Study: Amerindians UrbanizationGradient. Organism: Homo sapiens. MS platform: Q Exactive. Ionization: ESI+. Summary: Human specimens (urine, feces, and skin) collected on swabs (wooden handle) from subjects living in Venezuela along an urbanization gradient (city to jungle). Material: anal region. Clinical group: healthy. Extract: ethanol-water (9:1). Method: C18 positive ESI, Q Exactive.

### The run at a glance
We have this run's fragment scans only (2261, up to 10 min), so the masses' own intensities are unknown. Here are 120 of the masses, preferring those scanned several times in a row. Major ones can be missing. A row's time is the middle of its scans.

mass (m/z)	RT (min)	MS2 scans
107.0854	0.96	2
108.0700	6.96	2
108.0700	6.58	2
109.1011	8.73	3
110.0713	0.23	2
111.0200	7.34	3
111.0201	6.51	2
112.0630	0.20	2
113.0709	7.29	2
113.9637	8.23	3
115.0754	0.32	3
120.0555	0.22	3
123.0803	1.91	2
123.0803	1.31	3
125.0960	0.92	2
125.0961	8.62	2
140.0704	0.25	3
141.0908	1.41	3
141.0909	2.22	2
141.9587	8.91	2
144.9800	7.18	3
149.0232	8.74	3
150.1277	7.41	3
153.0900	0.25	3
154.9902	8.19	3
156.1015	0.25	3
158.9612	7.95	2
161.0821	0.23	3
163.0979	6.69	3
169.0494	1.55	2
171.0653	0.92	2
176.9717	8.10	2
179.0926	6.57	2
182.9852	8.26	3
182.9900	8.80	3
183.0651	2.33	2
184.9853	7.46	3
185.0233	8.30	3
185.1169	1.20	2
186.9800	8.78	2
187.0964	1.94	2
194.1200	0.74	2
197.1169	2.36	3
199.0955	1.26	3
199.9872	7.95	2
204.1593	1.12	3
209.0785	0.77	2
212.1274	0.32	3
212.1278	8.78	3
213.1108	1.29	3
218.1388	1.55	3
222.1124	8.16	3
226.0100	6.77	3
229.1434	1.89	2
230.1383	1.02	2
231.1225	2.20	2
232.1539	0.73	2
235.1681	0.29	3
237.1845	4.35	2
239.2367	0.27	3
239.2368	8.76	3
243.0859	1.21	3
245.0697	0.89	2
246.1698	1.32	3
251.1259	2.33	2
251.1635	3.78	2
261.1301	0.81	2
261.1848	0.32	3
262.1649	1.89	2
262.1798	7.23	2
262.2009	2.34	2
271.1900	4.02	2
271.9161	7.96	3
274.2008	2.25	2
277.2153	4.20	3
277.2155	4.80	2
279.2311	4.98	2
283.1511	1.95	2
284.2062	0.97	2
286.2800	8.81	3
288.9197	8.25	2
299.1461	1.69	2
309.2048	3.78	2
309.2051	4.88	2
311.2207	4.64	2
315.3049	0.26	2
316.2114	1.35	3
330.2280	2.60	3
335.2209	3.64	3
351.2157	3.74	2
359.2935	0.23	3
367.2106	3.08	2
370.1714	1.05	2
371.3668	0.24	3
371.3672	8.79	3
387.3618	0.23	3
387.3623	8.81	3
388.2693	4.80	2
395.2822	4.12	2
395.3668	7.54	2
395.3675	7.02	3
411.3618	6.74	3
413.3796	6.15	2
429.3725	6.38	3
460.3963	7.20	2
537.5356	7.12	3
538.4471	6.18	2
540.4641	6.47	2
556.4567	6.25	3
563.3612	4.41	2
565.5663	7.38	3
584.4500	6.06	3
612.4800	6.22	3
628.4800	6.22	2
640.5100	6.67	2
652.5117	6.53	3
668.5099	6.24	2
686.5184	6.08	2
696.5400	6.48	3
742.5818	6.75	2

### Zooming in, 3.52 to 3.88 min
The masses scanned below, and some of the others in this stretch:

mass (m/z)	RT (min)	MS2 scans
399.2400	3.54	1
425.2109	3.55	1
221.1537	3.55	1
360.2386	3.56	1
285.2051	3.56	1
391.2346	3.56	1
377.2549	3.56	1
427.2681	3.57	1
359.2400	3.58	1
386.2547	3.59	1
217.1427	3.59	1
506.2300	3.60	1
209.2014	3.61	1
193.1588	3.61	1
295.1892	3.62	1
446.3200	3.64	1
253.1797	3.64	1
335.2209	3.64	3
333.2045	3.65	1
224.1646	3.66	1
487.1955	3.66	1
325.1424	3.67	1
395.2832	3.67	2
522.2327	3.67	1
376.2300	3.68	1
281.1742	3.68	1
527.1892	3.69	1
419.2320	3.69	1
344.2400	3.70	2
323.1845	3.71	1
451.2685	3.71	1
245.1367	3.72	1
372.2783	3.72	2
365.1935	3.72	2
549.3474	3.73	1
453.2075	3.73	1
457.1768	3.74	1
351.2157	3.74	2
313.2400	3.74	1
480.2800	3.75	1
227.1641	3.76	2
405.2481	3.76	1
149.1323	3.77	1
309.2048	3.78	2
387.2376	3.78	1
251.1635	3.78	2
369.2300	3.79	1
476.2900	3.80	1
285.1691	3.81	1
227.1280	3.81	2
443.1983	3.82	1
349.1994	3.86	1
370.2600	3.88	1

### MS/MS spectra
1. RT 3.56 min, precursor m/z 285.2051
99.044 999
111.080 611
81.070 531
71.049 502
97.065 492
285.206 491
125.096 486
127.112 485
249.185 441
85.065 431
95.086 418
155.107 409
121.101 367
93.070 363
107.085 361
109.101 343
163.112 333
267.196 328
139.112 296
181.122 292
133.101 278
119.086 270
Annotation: Assigned ions: 127.112 C8H15O+, 111.080 C7H11O+, 99.044 C5H7O2+, 97.065 C6H9O+, 81.070 C6H9+, 71.049 C4H7O+. The ion is C16H29O4+. (p = 0.99)

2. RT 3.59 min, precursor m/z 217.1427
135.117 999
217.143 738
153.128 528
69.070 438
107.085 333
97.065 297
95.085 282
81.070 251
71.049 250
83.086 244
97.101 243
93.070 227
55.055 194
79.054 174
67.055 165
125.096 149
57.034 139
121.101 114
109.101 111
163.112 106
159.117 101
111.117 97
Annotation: Assigned ions: 153.128 C10H17O+, 107.085 C8H11+, 97.065 C6H9O+, 69.070 C5H9+. The ion is C11H21O4+. (p = 1.00)

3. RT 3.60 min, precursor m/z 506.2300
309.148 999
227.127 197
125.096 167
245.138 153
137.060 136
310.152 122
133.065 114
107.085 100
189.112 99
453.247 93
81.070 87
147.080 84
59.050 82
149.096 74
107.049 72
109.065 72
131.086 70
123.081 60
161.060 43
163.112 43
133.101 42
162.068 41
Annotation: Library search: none. No confident formula. Low-mass fragments fit 131.086 C10H11+, 109.065 C7H9O+, 107.085 C8H11+, 81.070 C6H9+, 59.050 C3H7O+.

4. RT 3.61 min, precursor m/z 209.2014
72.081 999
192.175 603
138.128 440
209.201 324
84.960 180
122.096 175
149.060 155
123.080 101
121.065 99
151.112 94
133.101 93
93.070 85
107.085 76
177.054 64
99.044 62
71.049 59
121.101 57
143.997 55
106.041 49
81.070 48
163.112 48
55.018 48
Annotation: Fragments: 192.175 C13H22N+, 138.128 C9H16N+, 72.081 C4H10N+. C13H25N2+; most likely C13H24N2 as [M+H]+. No structure assigned. (p = 0.94)

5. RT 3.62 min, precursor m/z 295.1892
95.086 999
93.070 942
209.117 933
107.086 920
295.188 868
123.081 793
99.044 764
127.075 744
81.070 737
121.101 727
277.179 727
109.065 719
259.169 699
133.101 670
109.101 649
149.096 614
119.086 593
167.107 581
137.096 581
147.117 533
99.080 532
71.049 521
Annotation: Assigned ions: 95.086 C7H11+, 93.070 C7H9+. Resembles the [M+H-H2O]+ spectrum of FA 18:3;O2 (m/z 293.2111); the precursor differs by +O -CH2. Ion formula C17H27O4+. The scaffold is a hypothesis.

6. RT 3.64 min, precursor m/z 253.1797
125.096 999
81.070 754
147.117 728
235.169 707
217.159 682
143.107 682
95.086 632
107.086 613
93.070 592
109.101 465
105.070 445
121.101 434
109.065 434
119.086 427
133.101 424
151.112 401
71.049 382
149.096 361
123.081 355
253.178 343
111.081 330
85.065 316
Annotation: Fragment formulas: 235.169 C15H23O2+, 217.159 C15H21O+, 147.117 C11H15+, 81.070 C6H9+. The ion is C15H25O3+. (p = 1.00)

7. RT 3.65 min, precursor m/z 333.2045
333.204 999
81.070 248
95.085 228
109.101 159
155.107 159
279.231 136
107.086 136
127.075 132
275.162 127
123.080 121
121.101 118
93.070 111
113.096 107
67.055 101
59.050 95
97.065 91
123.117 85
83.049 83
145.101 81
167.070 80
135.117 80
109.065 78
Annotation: The ion is C20H29O4+. (p = 0.99)

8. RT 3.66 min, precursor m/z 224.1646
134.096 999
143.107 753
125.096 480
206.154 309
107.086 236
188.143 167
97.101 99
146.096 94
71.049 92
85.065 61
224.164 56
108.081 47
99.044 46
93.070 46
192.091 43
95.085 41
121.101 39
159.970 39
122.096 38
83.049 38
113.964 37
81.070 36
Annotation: Fragment formulas: 143.107 C8H15O2+, 134.096 C9H12N+. The ion is C13H22NO2+. (p = 1.00)

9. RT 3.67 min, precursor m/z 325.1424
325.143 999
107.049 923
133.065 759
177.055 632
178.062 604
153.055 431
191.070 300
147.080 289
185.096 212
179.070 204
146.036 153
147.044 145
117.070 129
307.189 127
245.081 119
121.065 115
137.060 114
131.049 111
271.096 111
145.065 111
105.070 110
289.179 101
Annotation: Peaks explained: 191.070 C11H11O3+, 177.055 C10H9O3+, 153.055 C8H9O3+, 147.080 C10H11O+, 133.065 C9H9O+, 107.049 C7H7O+. The ion is C20H21O4+. (p = 0.99)

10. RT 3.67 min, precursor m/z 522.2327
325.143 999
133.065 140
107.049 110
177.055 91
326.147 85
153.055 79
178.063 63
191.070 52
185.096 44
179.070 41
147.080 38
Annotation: Assigned product ions: 325.143 C20H21O4+, 177.055 C10H9O3+, 133.065 C9H9O+, 107.049 C7H7O+. C26H36NO10+; most likely C26H32O10 as [M+NH4]+. No structure assigned. (p = 0.90).
Structure candidates for C26H32O10 [M+NH4]+, most likely first:
Myricatomentoside I, COc1c2ccc(c1OC1OC(CO)C(O)C(O)C1O)CCCCC(=O)CCc1ccc(O)c(c1)O2 (15%)
COc1cc2ccc1Oc1cc(ccc1O)CCC(OC1OC(CO)C(O)C(O)C1O)CC(=O)CC2 (6%)
none of these (79%)

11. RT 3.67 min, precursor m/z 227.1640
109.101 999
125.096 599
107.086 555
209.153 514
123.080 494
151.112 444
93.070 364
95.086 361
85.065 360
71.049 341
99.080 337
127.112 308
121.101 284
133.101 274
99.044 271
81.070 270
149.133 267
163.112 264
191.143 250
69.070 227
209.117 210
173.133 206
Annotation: Peaks explained: 209.153 C13H21O2+, 109.101 C8H13+, 107.086 C8H11+. The ion is C13H23O3+. (p = 1.00)

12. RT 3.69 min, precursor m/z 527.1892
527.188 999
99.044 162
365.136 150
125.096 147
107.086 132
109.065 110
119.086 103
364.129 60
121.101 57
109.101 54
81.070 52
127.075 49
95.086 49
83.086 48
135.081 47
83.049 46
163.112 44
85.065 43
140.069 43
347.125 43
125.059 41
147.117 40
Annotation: Elutes with scan 10, and together they fit one molecule, C26H32O10, as [M+NH4]+ there and [M+Na]+ here. The ion is then C26H32NaO10+.

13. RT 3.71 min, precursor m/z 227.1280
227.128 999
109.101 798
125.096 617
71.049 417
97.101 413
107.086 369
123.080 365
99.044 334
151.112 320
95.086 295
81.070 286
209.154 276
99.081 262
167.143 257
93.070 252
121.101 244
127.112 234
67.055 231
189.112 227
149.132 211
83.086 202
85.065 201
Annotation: Fragment formulas: 109.101 C8H13+, 107.086 C8H11+, 97.101 C7H13+, 71.049 C4H7O+. The ion is C12H19O4+. (p = 0.99)

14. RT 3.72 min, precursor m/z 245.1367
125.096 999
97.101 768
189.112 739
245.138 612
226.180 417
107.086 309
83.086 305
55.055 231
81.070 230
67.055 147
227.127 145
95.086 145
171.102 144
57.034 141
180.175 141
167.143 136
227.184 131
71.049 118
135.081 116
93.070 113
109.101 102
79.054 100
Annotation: Fragment formulas: 189.112 C9H17O4+, 107.086 C8H11+, 97.101 C7H13+, 83.086 C6H11+, 81.070 C6H9+, 55.055 C4H7+. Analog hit: Diethyl 2-methyl-3-oxosuccinate | CCOC(=O)C(=O)C(C)C(=O)OCC | [M+H]+ | delta +42.0470 | +C3H6. Ion C12H21O5+, neutral C12H20O5. The link is tentative.

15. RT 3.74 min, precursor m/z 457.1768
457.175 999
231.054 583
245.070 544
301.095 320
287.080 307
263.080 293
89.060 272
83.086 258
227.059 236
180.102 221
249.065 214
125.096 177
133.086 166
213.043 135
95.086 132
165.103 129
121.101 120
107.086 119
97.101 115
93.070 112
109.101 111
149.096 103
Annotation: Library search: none. No confident formula. Low-mass fragments fit 165.103 C9H13N2O+, 107.086 C8H11+, 95.086 C7H11+, 89.060 C4H9O2+, 83.086 C6H11+. Often a marker: 89.060 (polyethylene glycol unit); isomers are possible.

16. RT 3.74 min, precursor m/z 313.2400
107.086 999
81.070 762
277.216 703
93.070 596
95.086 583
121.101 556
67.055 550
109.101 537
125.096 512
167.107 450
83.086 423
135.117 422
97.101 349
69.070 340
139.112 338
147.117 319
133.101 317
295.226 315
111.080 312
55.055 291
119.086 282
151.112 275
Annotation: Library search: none. No confident formula. Low-mass fragments fit 107.086 C8H11+, 95.086 C7H11+, 93.070 C7H9+, 81.070 C6H9+, 67.055 C5H7+.

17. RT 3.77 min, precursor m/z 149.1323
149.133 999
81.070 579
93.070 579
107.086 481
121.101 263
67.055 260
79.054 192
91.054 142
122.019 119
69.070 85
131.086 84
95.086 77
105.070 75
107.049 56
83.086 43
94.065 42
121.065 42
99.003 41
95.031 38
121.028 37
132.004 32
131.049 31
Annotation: Assigned product ions: 107.086 C8H11+, 93.070 C7H9+, 91.054 C7H7+, 81.070 C6H9+, 79.054 C6H7+, 67.055 C5H7+. The ion is C11H17+. (p = 1.00)

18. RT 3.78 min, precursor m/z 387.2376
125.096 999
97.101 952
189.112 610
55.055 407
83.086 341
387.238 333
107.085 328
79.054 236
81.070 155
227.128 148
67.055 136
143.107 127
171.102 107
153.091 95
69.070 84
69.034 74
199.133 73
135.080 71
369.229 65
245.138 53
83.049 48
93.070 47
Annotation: The ion is C20H35O7+. (p = 1.00)

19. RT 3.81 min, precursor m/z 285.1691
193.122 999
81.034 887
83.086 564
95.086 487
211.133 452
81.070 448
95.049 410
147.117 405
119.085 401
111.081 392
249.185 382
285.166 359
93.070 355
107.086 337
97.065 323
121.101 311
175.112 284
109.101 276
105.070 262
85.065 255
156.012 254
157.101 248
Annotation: Fragment formulas: 193.122 C12H17O2+, 81.034 C5H5O+. The ion is C15H25O5+. (p = 1.00)

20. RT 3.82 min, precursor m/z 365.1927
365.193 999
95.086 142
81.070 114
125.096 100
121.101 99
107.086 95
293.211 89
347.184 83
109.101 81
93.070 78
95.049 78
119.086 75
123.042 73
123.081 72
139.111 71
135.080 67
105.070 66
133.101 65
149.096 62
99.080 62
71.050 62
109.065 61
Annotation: C18H30NaO6+; most likely C18H30O6 as [M+Na]+. No structure assigned. This ion alone may not settle the call. (p = 0.91)

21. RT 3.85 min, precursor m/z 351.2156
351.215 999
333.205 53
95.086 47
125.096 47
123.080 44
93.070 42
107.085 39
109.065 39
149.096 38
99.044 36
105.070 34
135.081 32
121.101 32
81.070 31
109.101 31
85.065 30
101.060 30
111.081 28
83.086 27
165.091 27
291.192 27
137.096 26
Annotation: Best ion formula, uncertain: C20H31O5+. (p = 0.89).
Structure candidates for C20H30O5 [M+H]+, most likely first:
Chalcolactone, CC1CC(C)C(O)C(C)C(=O)CC(=O)OC(C)C(C)C=CC=CC1=O (16%)
none of these (84%)

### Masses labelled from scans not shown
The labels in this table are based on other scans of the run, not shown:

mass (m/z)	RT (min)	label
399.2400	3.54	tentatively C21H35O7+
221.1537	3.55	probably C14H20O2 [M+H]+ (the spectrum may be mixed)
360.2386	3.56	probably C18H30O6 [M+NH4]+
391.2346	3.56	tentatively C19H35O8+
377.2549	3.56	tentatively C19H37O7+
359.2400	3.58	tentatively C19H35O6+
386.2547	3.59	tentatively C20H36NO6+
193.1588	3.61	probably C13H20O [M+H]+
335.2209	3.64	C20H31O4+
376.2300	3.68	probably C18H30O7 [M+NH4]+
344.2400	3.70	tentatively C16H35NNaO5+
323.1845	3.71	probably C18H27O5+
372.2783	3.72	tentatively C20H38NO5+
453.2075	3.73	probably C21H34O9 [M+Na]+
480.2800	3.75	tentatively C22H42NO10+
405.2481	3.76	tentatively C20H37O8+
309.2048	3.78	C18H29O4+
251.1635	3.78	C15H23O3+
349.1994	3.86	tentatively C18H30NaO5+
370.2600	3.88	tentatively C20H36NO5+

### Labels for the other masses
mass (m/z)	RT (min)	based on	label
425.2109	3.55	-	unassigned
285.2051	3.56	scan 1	C16H29O4+
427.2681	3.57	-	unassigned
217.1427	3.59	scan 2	C11H21O4+
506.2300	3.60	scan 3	unassigned
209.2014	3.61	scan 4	probably C13H24N2 [M+H]+
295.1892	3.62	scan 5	C17H27O4+
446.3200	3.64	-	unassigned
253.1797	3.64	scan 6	C15H25O3+
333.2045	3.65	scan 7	C20H29O4+
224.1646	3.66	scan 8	C13H22NO2+
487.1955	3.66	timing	probably [M+H-H2O]+ of the molecule that gives 522.2327 (C26H32O10)
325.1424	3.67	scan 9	C20H21O4+
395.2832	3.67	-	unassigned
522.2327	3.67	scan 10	probably C26H32O10 [M+NH4]+
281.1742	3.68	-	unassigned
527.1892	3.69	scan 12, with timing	probably [M+Na]+ of the molecule that gives 522.2327 (C26H32O10)
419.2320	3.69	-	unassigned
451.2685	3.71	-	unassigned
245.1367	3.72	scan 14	probably C12H20O5 [M+H]+
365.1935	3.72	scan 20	probably C18H30O6 [M+Na]+
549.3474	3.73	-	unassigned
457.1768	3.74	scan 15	unassigned
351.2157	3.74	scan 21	tentatively C20H31O5+
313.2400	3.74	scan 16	unassigned
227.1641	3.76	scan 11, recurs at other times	C13H23O3+ (perhaps background, or a peak's tail)
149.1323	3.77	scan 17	C11H17+
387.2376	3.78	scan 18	C20H35O7+
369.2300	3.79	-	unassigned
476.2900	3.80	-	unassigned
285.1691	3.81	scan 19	C15H25O5+
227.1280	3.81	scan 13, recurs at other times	C12H19O4+ (perhaps background, or a peak's tail)
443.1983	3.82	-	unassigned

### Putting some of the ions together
- At 3.67 min, 3 masses probably come from one molecule, C26H32O10: 522.2327 [M+NH4]+, 527.1892 [M+Na]+ and 487.1955 [M+H-H2O]+.